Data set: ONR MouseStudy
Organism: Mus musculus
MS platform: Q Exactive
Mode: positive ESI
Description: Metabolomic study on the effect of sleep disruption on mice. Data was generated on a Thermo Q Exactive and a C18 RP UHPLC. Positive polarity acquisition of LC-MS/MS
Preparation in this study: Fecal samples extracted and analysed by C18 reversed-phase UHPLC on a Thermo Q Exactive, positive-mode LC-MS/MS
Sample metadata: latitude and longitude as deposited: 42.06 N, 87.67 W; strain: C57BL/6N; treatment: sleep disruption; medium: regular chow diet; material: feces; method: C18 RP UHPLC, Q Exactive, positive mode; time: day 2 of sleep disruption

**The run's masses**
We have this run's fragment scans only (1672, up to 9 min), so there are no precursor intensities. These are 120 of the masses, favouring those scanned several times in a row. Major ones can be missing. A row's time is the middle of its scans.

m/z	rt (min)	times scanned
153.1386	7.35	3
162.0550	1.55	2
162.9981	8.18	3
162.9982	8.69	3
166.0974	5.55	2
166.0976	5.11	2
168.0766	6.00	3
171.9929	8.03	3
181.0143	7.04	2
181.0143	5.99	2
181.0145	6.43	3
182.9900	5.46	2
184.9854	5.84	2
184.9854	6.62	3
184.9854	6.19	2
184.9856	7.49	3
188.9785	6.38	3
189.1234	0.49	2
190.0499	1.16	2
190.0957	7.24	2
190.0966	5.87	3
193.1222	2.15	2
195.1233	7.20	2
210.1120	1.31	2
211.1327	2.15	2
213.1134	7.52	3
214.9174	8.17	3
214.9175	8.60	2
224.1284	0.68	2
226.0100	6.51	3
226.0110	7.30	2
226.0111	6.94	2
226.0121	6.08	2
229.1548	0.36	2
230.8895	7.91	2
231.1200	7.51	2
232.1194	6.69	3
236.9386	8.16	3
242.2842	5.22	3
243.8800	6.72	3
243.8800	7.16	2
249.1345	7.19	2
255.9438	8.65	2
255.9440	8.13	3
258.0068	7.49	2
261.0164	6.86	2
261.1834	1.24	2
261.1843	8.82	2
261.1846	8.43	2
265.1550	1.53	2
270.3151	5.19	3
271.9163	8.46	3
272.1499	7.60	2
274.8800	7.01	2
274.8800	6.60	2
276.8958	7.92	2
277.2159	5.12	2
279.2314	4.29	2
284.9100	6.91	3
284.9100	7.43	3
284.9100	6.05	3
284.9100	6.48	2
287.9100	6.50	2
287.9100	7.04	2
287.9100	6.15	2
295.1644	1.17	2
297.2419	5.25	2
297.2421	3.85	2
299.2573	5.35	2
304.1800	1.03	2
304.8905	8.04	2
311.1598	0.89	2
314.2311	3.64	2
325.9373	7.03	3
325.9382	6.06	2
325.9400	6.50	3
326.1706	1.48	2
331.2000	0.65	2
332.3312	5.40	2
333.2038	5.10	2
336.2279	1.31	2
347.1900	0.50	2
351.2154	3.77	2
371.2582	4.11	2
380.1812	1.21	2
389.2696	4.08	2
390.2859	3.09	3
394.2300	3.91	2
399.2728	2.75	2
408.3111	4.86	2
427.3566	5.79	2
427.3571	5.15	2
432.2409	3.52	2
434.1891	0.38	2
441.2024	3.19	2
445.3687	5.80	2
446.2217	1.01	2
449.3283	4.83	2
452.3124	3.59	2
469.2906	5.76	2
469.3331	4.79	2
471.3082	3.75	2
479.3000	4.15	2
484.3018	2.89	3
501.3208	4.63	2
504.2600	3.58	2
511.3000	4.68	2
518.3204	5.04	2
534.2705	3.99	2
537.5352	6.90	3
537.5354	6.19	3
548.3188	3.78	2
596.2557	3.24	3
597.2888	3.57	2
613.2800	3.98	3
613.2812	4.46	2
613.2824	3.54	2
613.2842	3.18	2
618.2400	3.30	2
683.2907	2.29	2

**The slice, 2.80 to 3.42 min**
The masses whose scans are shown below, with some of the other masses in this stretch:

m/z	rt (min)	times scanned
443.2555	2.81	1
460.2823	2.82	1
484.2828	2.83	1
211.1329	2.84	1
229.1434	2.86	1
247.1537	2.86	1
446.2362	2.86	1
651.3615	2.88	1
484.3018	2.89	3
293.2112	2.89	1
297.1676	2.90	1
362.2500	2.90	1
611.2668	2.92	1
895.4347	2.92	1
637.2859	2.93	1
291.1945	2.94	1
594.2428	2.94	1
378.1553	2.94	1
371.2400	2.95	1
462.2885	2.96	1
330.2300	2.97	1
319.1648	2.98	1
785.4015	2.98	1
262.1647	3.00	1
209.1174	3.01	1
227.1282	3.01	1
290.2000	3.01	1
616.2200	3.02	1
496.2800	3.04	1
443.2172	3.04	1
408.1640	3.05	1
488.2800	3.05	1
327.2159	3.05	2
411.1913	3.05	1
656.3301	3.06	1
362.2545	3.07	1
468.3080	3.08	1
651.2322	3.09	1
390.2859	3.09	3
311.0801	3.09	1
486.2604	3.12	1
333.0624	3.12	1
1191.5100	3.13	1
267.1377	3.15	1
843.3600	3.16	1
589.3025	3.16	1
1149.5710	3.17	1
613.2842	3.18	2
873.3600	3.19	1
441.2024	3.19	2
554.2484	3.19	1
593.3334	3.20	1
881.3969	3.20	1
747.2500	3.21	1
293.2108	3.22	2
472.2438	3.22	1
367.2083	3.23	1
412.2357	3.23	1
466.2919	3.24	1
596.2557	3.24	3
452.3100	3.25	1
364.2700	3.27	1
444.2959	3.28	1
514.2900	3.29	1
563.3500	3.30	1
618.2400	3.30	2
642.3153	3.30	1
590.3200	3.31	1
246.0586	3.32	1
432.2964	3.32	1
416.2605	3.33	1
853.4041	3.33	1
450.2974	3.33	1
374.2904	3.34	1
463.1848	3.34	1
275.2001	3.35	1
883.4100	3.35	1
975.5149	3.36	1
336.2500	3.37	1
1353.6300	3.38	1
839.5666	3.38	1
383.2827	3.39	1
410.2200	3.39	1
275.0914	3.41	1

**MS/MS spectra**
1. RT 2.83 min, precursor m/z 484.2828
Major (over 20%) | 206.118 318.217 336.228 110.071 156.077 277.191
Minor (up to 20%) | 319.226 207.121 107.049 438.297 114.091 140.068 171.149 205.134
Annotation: Tentative composition C27H38N3O5+. Another ion of the same compound would help confirm this.
Assigned peaks: 336.228 C18H30N3O3+ (C9H8O2 lost) | 319.226 C20H31O3+ (C7H7N3O2 lost) | 318.217 C18H28N3O2+ (C9H10O3 lost) | 277.191 C16H25N2O2+ | 206.118 C12H16NO2+ | 205.134 C12H17N2O+ | 171.149 C9H19N2O+ | 156.077 C6H10N3O2+ | 114.091 C6H12NO+ | 110.071 C5H8N3+ | 107.049 C7H7O+

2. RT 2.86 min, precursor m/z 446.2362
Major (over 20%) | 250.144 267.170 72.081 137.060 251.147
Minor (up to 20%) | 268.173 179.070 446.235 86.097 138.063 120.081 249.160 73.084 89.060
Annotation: Fragments with one fitting formula: 120.081 C8H10N+, 86.097 C5H12N+, 72.081 C4H10N+.

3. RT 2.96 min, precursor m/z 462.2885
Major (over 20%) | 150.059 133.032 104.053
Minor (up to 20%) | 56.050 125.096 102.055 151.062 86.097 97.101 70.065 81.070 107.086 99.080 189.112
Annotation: Tentative composition C23H44NO6S+.
Assigned peaks: 150.059 C5H12NO2S+ | 133.032 C5H9O2S+ | 125.096 C8H13O+ | 104.053 C4H10NS+ | 102.055 C4H8NO2+ | 97.101 C7H13+ | 86.097 C5H12N+ | 56.050 C3H6N+

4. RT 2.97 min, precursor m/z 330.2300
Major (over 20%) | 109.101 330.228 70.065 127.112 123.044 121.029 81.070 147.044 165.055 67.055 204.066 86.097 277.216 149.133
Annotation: Ranked ion formulas (unconfirmed): C16H33N3O2P+, score 0.15. Fragments with one fitting formula: 149.133 C11H17+, 109.101 C8H13+, 86.097 C5H12N+, 81.070 C6H9+, 70.065 C4H8N+, 67.055 C5H7+.

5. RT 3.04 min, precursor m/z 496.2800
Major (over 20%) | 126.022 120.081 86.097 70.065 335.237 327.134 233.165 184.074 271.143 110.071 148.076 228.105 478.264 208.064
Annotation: Ranked ion formulas (unconfirmed): C28H38N3O5+, score 0.19. Fragments with one fitting formula: 120.081 C8H10N+, 86.097 C5H12N+, 70.065 C4H8N+.

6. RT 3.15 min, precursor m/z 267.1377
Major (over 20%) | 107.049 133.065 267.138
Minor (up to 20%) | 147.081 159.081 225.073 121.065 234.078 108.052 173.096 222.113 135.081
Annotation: Ion C18H19O2+, likely [M+H]+ of C18H18O2; structure open.
Assigned peaks: 267.138 C18H19O2+ precursor | 173.096 C12H13O+ (C6H6O lost) | 159.081 C11H11O+ (C7H8O lost) | 147.081 C10H11O+ (C8H8O lost) | 133.065 C9H9O+ (C9H10O lost) | 121.065 C8H9O+ (C10H10O lost) | 107.049 C7H7O+ (C11H12O lost)
Chance of each structure for C18H18O2 [M+H]+: 4b,5,6,10b,11,12-hexahydrochrysene-2,8-diol, Oc1ccc2c(c1)CCC1c3ccc(O)cc3CCC21, p=8% | Oc1ccc2c(c1)CCC1(C2)Cc2ccc(O)cc2C1, p=5% | Oc1ccc2c(c1)CC1(CC2)Cc2ccc(O)cc2C1, p=4% | not listed, p=83%

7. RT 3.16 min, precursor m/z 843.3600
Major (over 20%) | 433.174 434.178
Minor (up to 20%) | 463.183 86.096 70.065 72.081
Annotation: Tentative composition C46H52N4NaO10+. Another ion of the same compound would help confirm this.
Assigned peaks: 86.096 C5H12N+ | 72.081 C4H10N+ | 70.065 C4H8N+

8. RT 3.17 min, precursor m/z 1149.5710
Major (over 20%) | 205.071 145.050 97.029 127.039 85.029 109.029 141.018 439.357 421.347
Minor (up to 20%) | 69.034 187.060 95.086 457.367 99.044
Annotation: Tentatively CC(=O)OC1CC(C)(C)CC2C3=CCC4C5(C)CCC(OC6OC(C(=O)O)C(O)C(OC7OCC(O)C(O)C7OC7OC(CO)C(O)C(O)C7O)C6OC6OC(CO)C(O)C(O)C6O)C(C)(C)C5CCC4(C)C3(C)CC(O)C12CO or a related isomer (C55H88O25, [M+H]+).
Assigned peaks: 457.367 C30H49O3+ | 439.357 C30H47O2+ | 421.347 C30H45O+ | 205.071 C8H13O6+ | 187.060 C8H11O5+ | 145.050 C6H9O4+ | 141.018 C6H5O4+ | 127.039 C6H7O3+ | 109.029 C6H5O2+ | 99.044 C5H7O2+ | 97.029 C5H5O2+ | 95.086 C7H11+ | 85.029 C4H5O2+ | 69.034 C4H5O+

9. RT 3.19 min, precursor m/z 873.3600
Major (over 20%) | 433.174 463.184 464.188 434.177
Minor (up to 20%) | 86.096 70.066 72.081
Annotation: Fragments with one fitting formula: 86.096 C5H12N+, 72.081 C4H10N+, 70.066 C4H8N+.

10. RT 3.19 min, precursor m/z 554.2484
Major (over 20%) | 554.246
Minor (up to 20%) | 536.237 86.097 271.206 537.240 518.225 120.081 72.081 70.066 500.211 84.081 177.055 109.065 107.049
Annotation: Ranked ion formulas (unconfirmed): C23H40NO14+, score 0.66. If right, neutral C23H39NO14, [M+H]+. Assuming C23H40NO14+: assigned product ions: 536.237 C23H38NO13+, 518.225 C23H36NO12+, 500.211 C23H34NO11+, 271.206 C19H27O+, 177.055 C10H9O3+, 120.081 C8H10N+, 109.065 C7H9O+, 107.049 C7H7O+, 86.097 C5H12N+, 84.081 C5H10N+, 72.081 C4H10N+, 70.066 C4H8N+. Precursor loses H2O to 536.237, 2 H2O to 518.225.

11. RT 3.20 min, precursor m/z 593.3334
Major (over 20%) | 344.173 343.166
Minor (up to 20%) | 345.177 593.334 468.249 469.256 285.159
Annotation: Ion C33H45N4O6+, likely [M+H]+ of C33H44N4O6; structure open. Likely class: Tetrapyrroles and derivatives.
Assigned peaks: 593.334 C33H45N4O6+ precursor | 469.256 C28H37O6+ (C5H8N4 lost) | 468.249 C26H34N3O5+ (C7H11NO lost) | 344.173 C19H24N2O4+• | 343.166 C19H23N2O4+ | 285.159 C17H21N2O2+
Chance of each structure for C33H44N4O6 [M+H]+: CCC1=C(C)C(Cc2[nH]c(C=C3N=C(CC4NC(=O)C(C)C4CC)C(C)=C3CCC(=O)O)c(CCC(=O)O)c2C)NC1=O (in silico), p=16% | not listed, p=84%

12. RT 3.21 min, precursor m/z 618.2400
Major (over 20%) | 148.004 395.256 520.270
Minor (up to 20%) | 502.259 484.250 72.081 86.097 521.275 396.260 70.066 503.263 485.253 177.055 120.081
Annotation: Tentatively 3-Sulfocholyltaurine, CC(CCC(=O)NCCS(=O)(=O)O)C1CCC2C3C(O)CC4CC(OS(=O)(=O)O)CCC4(C)C3CC(O)C12C or a related isomer (C26H45NO10S2, [M+Na]+). Likely class: Steroids and steroid derivatives.
Assigned peaks: 520.270 C26H43NNaO6S+ (H2O4S lost) | 177.055 C10H9O3+ | 120.081 C8H10N+ | 86.097 C5H12N+ | 72.081 C4H10N+ | 70.066 C4H8N+
Chance of each structure for C26H45NO10S2 [M+Na]+: 3-Sulfocholyltaurine, CC(CCC(=O)NCCS(=O)(=O)O)C1CCC2C3C(O)CC4CC(OS(=O)(=O)O)CCC4(C)C3CC(O)C12C, p=14% | CC(CCC(=O)NCCS(=O)(=O)O)C1CCC2C3C(OS(=O)(=O)O)CC4CC(O)CCC4(C)C3CC(O)C12C, p=9% | CC(CCC(=O)NCCS(=O)(=O)O)C1CCC2C3C(OS(=O)(=O)O)C(O)C4CC(O)CCC4(C)C3CCC12C, p=7% | not listed, p=70%

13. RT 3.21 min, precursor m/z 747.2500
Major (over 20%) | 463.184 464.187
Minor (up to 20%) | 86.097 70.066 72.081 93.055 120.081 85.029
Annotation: Fragments with one fitting formula: 86.097 C5H12N+, 70.066 C4H8N+.

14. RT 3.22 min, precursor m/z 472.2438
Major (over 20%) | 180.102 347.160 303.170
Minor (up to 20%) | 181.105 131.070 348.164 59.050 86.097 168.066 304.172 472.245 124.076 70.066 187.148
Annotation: Ranked ion formulas (unconfirmed): C25H34N3O6+, score 0.17. Fragments with one fitting formula: 86.097 C5H12N+, 59.050 C3H7O+.

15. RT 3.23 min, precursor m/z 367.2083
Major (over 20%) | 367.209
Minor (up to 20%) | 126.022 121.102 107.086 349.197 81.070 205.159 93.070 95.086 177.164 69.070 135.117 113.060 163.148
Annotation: Precursor loses H2O to 349.197. Fragments with one fitting formula: 163.148 C12H19+, 135.117 C10H15+, 121.102 C9H13+, 107.086 C8H11+, 95.086 C7H11+, 93.070 C7H9+, 81.070 C6H9+, 69.070 C5H9+.

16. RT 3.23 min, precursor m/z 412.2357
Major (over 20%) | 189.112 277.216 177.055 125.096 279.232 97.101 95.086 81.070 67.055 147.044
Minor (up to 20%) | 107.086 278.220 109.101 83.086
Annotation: Tentative composition C18H38NO7S+. This scan alone may not settle the call.
Assigned peaks: 189.112 C9H17O4+ | 177.055 C10H9O3+ | 147.044 C9H7O2+ | 125.096 C8H13O+ | 109.101 C8H13+ | 107.086 C8H11+ | 97.101 C7H13+ | 95.086 C7H11+ | 83.086 C6H11+ | 81.070 C6H9+ | 67.055 C5H7+

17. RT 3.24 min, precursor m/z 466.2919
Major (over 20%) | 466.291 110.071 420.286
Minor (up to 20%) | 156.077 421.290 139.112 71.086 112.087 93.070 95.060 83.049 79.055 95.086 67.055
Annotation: Tentative composition C24H40N3O6+.
Assigned peaks: 466.291 C24H40N3O6+ precursor | 420.286 C23H38N3O4+ (CH2O2 lost) | 156.077 C6H10N3O2+ | 139.112 C9H15O+ | 112.087 C5H10N3+ | 110.071 C5H8N3+ | 95.086 C7H11+ | 95.060 C5H7N2+ | 93.070 C7H9+ | 83.049 C5H7O+ | 79.055 C6H7+ | 71.086 C5H11+ | 67.055 C5H7+

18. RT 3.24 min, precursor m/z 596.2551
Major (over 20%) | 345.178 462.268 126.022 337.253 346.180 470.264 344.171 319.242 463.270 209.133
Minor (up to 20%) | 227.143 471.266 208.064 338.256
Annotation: Comes out with scan 12, and the two masses fit one molecule, C26H45NO10S2, as [M+Na]+ there and [M+H]+ here. The ion is then C26H46NO10S2+.
Assigned peaks: 337.253 C24H33O+ | 319.242 C24H31+ | 227.143 C16H19O+ | 209.133 C16H17+ | 208.064 C7H14NO4S+ | 126.022 C2H8NO3S+
Chance of each structure for C26H45NO10S2 [M+H]+: 3-Sulfocholyltaurine, CC(CCC(=O)NCCS(=O)(=O)O)C1CCC2C3C(O)CC4CC(OS(=O)(=O)O)CCC4(C)C3CC(O)C12C, p=35% | not listed, p=65%

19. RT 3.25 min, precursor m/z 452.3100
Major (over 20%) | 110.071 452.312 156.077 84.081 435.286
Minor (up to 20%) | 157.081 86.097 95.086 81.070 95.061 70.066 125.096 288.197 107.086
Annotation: Ion C24H42N3O5+, likely [M+H]+ of C24H41N3O5; structure open.
Assigned peaks: 452.312 C24H42N3O5+ precursor | 435.286 C24H39N2O5+ (NH3 lost) | 288.197 C18H26NO2+ (C6H16N2O3 lost) | 156.077 C6H10N3O2+ | 125.096 C8H13O+ | 110.071 C5H8N3+ | 107.086 C8H11+ | 95.086 C7H11+ | 95.061 C5H7N2+ | 86.097 C5H12N+ | 84.081 C5H10N+ | 81.070 C6H9+ | 70.066 C4H8N+
Chance of each structure for C24H41N3O5 [M+H]+: O=C(O)CCCCCCCCCCCCCCCCC(=O)NC(Cc1cnc[nH]1)C(=O)O (in silico), p=7% | O=C(CCCCCCCC1OC1CCCCCCCCO)NC(Cc1cnc[nH]1)C(=O)O (in silico), p=5% | not listed, p=88%

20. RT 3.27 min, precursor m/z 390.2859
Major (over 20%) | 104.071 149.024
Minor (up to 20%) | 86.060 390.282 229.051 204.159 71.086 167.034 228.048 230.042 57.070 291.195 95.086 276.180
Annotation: Tentative composition C20H40NO6+. The call may need more than this one scan.
Assigned peaks: 390.282 C20H40NO6+ precursor | 291.195 C18H27O3+ | 276.180 C13H26NO5+ (C7H14O lost) | 204.159 C10H22NO3+ (C10H18O3 lost) | 167.034 C8H7O4+ | 149.024 C8H5O3+ | 95.086 C7H11+ | 71.086 C5H11+ | 57.070 C4H9+

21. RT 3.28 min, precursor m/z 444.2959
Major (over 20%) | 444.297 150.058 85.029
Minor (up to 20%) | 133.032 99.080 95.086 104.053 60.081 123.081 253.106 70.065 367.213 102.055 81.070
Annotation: Ion C23H42NO7+, likely [M+H]+ of C23H41NO7; structure open. This scan alone may not settle the call.
Assigned peaks: 444.297 C23H42NO7+ precursor | 367.213 C20H31O6+ | 123.081 C8H11O+ | 102.055 C4H8NO2+ | 99.080 C6H11O+ | 95.086 C7H11+ | 85.029 C4H5O2+ | 81.070 C6H9+ | 70.065 C4H8N+ | 60.081 C3H10N+

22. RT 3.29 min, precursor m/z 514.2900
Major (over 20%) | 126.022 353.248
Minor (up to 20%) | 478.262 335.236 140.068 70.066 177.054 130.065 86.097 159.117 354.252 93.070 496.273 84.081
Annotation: Fragments with one fitting formula: 159.117 C12H15+, 130.065 C9H8N+, 86.097 C5H12N+, 70.066 C4H8N+.

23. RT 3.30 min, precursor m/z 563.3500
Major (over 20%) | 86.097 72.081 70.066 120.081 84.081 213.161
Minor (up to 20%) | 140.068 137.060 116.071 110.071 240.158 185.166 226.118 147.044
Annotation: Fragments with one fitting formula: 120.081 C8H10N+, 116.071 C5H10NO2+, 86.097 C5H12N+, 84.081 C5H10N+, 72.081 C4H10N+, 70.066 C4H8N+.

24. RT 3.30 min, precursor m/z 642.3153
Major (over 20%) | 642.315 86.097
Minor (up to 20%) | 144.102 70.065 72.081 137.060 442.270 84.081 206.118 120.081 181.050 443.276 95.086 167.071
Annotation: Ranked ion formulas (unconfirmed): C31H48NO13+, score 0.09. Fragments with one fitting formula: 120.081 C8H10N+, 95.086 C7H11+, 86.097 C5H12N+, 84.081 C5H10N+, 72.081 C4H10N+, 70.065 C4H8N+.

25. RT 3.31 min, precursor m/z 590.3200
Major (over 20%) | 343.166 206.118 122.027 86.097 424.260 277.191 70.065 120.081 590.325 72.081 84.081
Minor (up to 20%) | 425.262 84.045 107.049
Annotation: Fragments with one fitting formula: 120.081 C8H10N+, 86.097 C5H12N+, 84.081 C5H10N+, 84.045 C4H6NO+, 72.081 C4H10N+, 70.065 C4H8N+.

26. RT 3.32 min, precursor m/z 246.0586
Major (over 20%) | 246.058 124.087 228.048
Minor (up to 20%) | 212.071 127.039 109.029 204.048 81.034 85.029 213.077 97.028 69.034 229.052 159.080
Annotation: Ion C13H12NO2S+, likely [M+H]+ of C13H11NO2S; structure open.
Assigned peaks: 246.058 C13H12NO2S+ precursor | 228.048 C13H10NOS+ (H2O lost) | 212.071 C13H10NO2+ (H2S lost) | 204.048 C11H10NOS+ (C2H2O lost) | 159.080 C11H11O+ (C2HNOS lost) | 109.029 C6H5O2+ (C7H7NS lost) | 97.028 C5H5O2+ (C8H7NS lost) | 85.029 C4H5O2+ (C9H7NS lost) | 81.034 C5H5O+ (C8H7NOS lost) | 69.034 C4H5O+ (C9H7NOS lost)

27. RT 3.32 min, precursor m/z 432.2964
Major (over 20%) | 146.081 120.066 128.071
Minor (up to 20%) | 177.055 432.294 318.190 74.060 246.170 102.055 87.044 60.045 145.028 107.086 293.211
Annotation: Ranked ion formulas (unconfirmed): C22H42NO7+, score 0.44. Fragments with one fitting formula: 146.081 C6H12NO3+, 120.066 C4H10NO3+, 107.086 C8H11+, 102.055 C4H8NO2+, 87.044 C4H7O2+, 74.060 C3H8NO+, 60.045 C2H6NO+.

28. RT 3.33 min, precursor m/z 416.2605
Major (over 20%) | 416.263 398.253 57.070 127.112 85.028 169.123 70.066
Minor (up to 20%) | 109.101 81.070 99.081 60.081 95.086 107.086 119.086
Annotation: Ranked ion formulas (unconfirmed): C25H38NO2S+, score 0.59. Assuming C25H38NO2S+: peaks explained: 398.253 C25H36NOS+, 169.123 C10H17O2+, 127.112 C8H15O+, 119.086 C9H11+, 109.101 C8H13+, 107.086 C8H11+, 99.081 C6H11O+, 95.086 C7H11+, 85.028 C4H5O2+, 81.070 C6H9+, 70.066 C4H8N+, 60.081 C3H10N+, 57.070 C4H9+.

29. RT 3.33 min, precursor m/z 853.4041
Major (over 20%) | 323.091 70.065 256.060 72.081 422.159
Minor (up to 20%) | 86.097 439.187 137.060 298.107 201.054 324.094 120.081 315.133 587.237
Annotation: Fragments with one fitting formula: 120.081 C8H10N+, 86.097 C5H12N+, 72.081 C4H10N+, 70.065 C4H8N+.

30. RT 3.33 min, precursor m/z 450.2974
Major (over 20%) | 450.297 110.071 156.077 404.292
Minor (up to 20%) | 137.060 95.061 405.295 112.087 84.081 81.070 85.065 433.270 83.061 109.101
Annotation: Ion C24H40N3O5+, likely [M+H]+ of C24H39N3O5; structure open. This scan alone may not settle the call.
Assigned peaks: 450.297 C24H40N3O5+ precursor | 433.270 C24H37N2O5+ (NH3 lost) | 404.292 C23H38N3O3+ (CH2O2 lost) | 156.077 C6H10N3O2+ | 137.060 C8H9O2+ | 112.087 C5H10N3+ | 110.071 C5H8N3+ | 109.101 C8H13+ | 95.061 C5H7N2+ | 85.065 C5H9O+ | 84.081 C5H10N+ | 83.061 C4H7N2+ | 81.070 C6H9+

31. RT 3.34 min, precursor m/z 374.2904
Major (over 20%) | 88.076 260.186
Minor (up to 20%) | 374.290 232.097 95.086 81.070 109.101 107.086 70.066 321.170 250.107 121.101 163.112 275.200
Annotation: Tentative composition C20H40NO5+. This scan alone may not settle the call.
Assigned peaks: 374.290 C20H40NO5+ precursor | 275.200 C18H27O2+ | 260.186 C13H26NO4+ (C7H14O lost) | 163.112 C11H15O+ | 121.101 C9H13+ | 109.101 C8H13+ | 107.086 C8H11+ | 95.086 C7H11+ | 88.076 C4H10NO+ | 81.070 C6H9+ | 70.066 C4H8N+

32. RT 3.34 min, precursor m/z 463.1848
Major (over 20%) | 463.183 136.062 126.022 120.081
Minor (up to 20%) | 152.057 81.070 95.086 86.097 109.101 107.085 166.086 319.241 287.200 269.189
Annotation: Tentatively Diferuloyl putrescine, COc1cc(C=CC(=O)NCCCCNC(=O)C=Cc2ccc(O)c(OC)c2)ccc1O or a related isomer (C24H28N2O6, [M+Na]+). Another ion of the same compound would help confirm this.
Assigned peaks: 463.183 C24H28N2NaO6+ precursor | 166.086 C9H12NO2+ | 152.057 C4H10NO5+ | 136.062 C4H10NO4+ | 120.081 C8H10N+ | 109.101 C8H13+ | 107.085 C8H11+ | 95.086 C7H11+ | 86.097 C5H12N+ | 81.070 C6H9+

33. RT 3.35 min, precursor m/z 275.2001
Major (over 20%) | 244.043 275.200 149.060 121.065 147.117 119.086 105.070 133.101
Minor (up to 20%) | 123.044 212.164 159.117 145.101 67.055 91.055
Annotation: Composition C18H27O2+; not identified further.
Assigned peaks: 275.200 C18H27O2+ precursor | 159.117 C12H15+ (C6H12O2 lost) | 149.060 C9H9O2+ (C9H18 lost) | 147.117 C11H15+ (C7H12O2 lost) | 145.101 C11H13+ (C7H14O2 lost) | 133.101 C10H13+ (C8H14O2 lost) | 123.044 C7H7O2+ (C11H20 lost) | 121.065 C8H9O+ (C10H18O lost) | 119.086 C9H11+ (C9H16O2 lost) | 105.070 C8H9+ (C10H18O2 lost) | 91.055 C7H7+ (C11H20O2 lost) | 67.055 C5H7+

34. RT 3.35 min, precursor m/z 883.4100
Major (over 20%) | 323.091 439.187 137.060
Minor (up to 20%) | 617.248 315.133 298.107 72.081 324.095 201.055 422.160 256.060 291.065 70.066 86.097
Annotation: Fragments with one fitting formula: 86.097 C5H12N+, 72.081 C4H10N+, 70.066 C4H8N+.

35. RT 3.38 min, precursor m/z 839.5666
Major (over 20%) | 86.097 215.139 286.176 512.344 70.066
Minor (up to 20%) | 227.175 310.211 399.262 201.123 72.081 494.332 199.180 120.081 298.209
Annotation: Tentative composition C41H75N8O10+.
Assigned peaks: 298.209 C10H28N5O5+ | 227.175 C12H23N2O2+ | 215.139 C10H19N2O3+ | 201.123 C9H17N2O3+ | 199.180 C11H23N2O+ | 120.081 C8H10N+ | 86.097 C5H12N+ | 72.081 C4H10N+ | 70.066 C4H8N+

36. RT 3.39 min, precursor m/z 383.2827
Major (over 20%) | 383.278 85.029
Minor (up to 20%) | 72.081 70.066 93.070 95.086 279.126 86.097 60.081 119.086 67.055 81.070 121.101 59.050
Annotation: Fragments with one fitting formula: 121.101 C9H13+, 119.086 C9H11+, 95.086 C7H11+, 93.070 C7H9+, 86.097 C5H12N+, 85.029 C4H5O2+, 81.070 C6H9+, 72.081 C4H10N+, 70.066 C4H8N+, 67.055 C5H7+, 60.081 C3H10N+, 59.050 C3H7O+.

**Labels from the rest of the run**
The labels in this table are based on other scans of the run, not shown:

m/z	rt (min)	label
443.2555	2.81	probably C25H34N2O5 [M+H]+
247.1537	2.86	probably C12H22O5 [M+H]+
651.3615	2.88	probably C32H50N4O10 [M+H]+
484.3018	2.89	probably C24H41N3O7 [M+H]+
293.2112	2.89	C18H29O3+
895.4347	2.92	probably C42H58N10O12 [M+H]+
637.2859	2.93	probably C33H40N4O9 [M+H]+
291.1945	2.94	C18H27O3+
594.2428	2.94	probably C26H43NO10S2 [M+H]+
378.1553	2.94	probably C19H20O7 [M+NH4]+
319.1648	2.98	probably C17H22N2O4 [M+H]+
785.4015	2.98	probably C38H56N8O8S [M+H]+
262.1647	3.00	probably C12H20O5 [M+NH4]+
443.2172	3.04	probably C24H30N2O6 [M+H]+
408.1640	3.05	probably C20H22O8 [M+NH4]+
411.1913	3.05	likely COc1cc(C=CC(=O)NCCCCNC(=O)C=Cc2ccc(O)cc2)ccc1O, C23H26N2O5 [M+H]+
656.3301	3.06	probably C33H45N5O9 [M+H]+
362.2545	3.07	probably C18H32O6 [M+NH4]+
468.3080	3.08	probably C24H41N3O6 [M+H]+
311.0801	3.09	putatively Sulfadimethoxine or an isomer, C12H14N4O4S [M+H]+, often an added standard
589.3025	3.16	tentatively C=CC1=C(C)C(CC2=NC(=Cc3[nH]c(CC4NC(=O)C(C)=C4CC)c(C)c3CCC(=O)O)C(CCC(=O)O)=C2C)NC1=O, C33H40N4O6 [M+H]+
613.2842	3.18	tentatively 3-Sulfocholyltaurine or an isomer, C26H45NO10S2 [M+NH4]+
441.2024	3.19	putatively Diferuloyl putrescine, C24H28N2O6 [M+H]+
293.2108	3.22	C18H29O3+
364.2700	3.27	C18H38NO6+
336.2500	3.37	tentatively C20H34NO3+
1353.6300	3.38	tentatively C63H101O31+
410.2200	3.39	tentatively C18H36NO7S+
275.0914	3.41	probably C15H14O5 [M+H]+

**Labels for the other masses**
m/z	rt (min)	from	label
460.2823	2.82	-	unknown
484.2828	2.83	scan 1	tentatively C27H38N3O5+
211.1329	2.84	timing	probably [M+H-2H2O]+ of the molecule that gives 247.1537 (C12H22O5)
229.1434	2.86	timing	probably [M+H-H2O]+ of the molecule that gives 247.1537 (C12H22O5)
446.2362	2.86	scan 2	unknown
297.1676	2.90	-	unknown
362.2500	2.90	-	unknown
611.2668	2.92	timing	probably [M+NH4]+ of the molecule that gives 594.2428 (C26H43NO10S2)
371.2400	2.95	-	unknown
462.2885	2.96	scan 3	tentatively C23H44NO6S+
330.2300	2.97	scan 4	unknown
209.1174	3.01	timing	probably [M+H-2H2O]+ of the molecule that gives 262.1647 (C12H20O5)
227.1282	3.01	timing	probably [M+H-H2O]+ of the molecule that gives 262.1647 (C12H20O5)
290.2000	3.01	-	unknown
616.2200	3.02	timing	probably [M+Na]+ of the molecule that gives 594.2428 (C26H43NO10S2)
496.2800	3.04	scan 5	unknown
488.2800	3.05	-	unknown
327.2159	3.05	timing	probably [M+H-H2O]+ of the molecule that gives 362.2545 (C18H32O6)
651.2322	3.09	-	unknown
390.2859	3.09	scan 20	tentatively C20H40NO6+
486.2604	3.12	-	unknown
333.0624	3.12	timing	probably [M+Na]+ of the molecule that gives 311.0801 (putatively Sulfadimethoxine or an isomer), often an added standard
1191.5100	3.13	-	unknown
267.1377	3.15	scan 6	probably C18H18O2 [M+H]+
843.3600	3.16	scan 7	tentatively C46H52N4NaO10+
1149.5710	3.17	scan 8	tentatively CC(=O)OC1CC(C)(C)CC2C3=CCC4C5(C)CCC(OC6OC(C(=O)O)C(O)C(OC7OCC(O)C(O)C7OC7OC(CO)C(O)C(O)C7O)C6OC6OC(CO)C(O)C(O)C6O)C(C)(C)C5CCC4(C)C3(C)CC(O)C12CO or an isomer, C55H88O25 [M+H]+
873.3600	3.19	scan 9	unknown
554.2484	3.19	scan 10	unknown
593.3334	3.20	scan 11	probably C33H44N4O6 [M+H]+
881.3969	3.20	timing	probably [2M+H]+ of the molecule that gives 441.2024 (putatively Diferuloyl putrescine)
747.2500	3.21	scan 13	unknown
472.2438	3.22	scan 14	unknown
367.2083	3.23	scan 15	unknown
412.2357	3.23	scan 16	tentatively C18H38NO7S+
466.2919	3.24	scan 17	tentatively C24H40N3O6+
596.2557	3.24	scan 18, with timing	probably [M+H]+ of the molecule that gives 618.2400 (tentatively 3-Sulfocholyltaurine or an isomer)
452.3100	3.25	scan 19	probably C24H41N3O5 [M+H]+
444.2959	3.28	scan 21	probably C23H41NO7 [M+H]+
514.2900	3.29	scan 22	unknown
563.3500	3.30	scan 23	unknown
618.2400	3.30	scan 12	tentatively 3-Sulfocholyltaurine or an isomer, C26H45NO10S2 [M+Na]+
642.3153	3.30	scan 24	unknown
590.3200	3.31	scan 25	unknown
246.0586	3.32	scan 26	probably C13H11NO2S [M+H]+
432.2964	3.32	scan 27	unknown
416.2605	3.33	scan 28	unknown
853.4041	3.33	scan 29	unknown
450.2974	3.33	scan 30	probably C24H39N3O5 [M+H]+
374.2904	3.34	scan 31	tentatively C20H40NO5+
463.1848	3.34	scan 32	tentatively Diferuloyl putrescine or an isomer, C24H28N2O6 [M+Na]+
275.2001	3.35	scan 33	C18H27O2+
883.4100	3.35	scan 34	unknown
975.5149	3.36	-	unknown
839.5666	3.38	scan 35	tentatively C41H75N8O10+
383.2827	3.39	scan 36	unknown

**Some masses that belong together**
- At 2.86 min, 3 masses probably come from one molecule, C12H22O5: 247.1537 [M+H]+, 229.1434 [M+H-H2O]+ and 211.1329 [M+H-2H2O]+.
- At 2.94 min, 3 masses probably come from one molecule, C26H43NO10S2: 594.2428 [M+H]+, 616.2200 [M+Na]+ and 611.2668 [M+NH4]+.
- At 3.00 min, 3 masses probably come from one molecule, C12H20O5: 262.1647 [M+NH4]+, 227.1282 [M+H-H2O]+ and 209.1174 [M+H-2H2O]+.
- At 3.07 min, 2 masses probably come from one molecule, C18H32O6: 362.2545 [M+NH4]+ and 327.2159 [M+H-H2O]+.
- At 3.09 min, 2 masses probably come from one molecule, putatively Sulfadimethoxine or an isomer (C12H14N4O4S), often an added standard: 311.0801 [M+H]+ and 333.0624 [M+Na]+.
- At 3.19 min, 2 masses probably come from one molecule, putatively Diferuloyl putrescine (C24H28N2O6): 441.2024 [M+H]+ and 881.3969 [2M+H]+.
- At 3.30 min, 2 masses probably come from one molecule, tentatively 3-Sulfocholyltaurine or an isomer (C26H45NO10S2): 618.2400 [M+Na]+ and 596.2557 [M+H]+.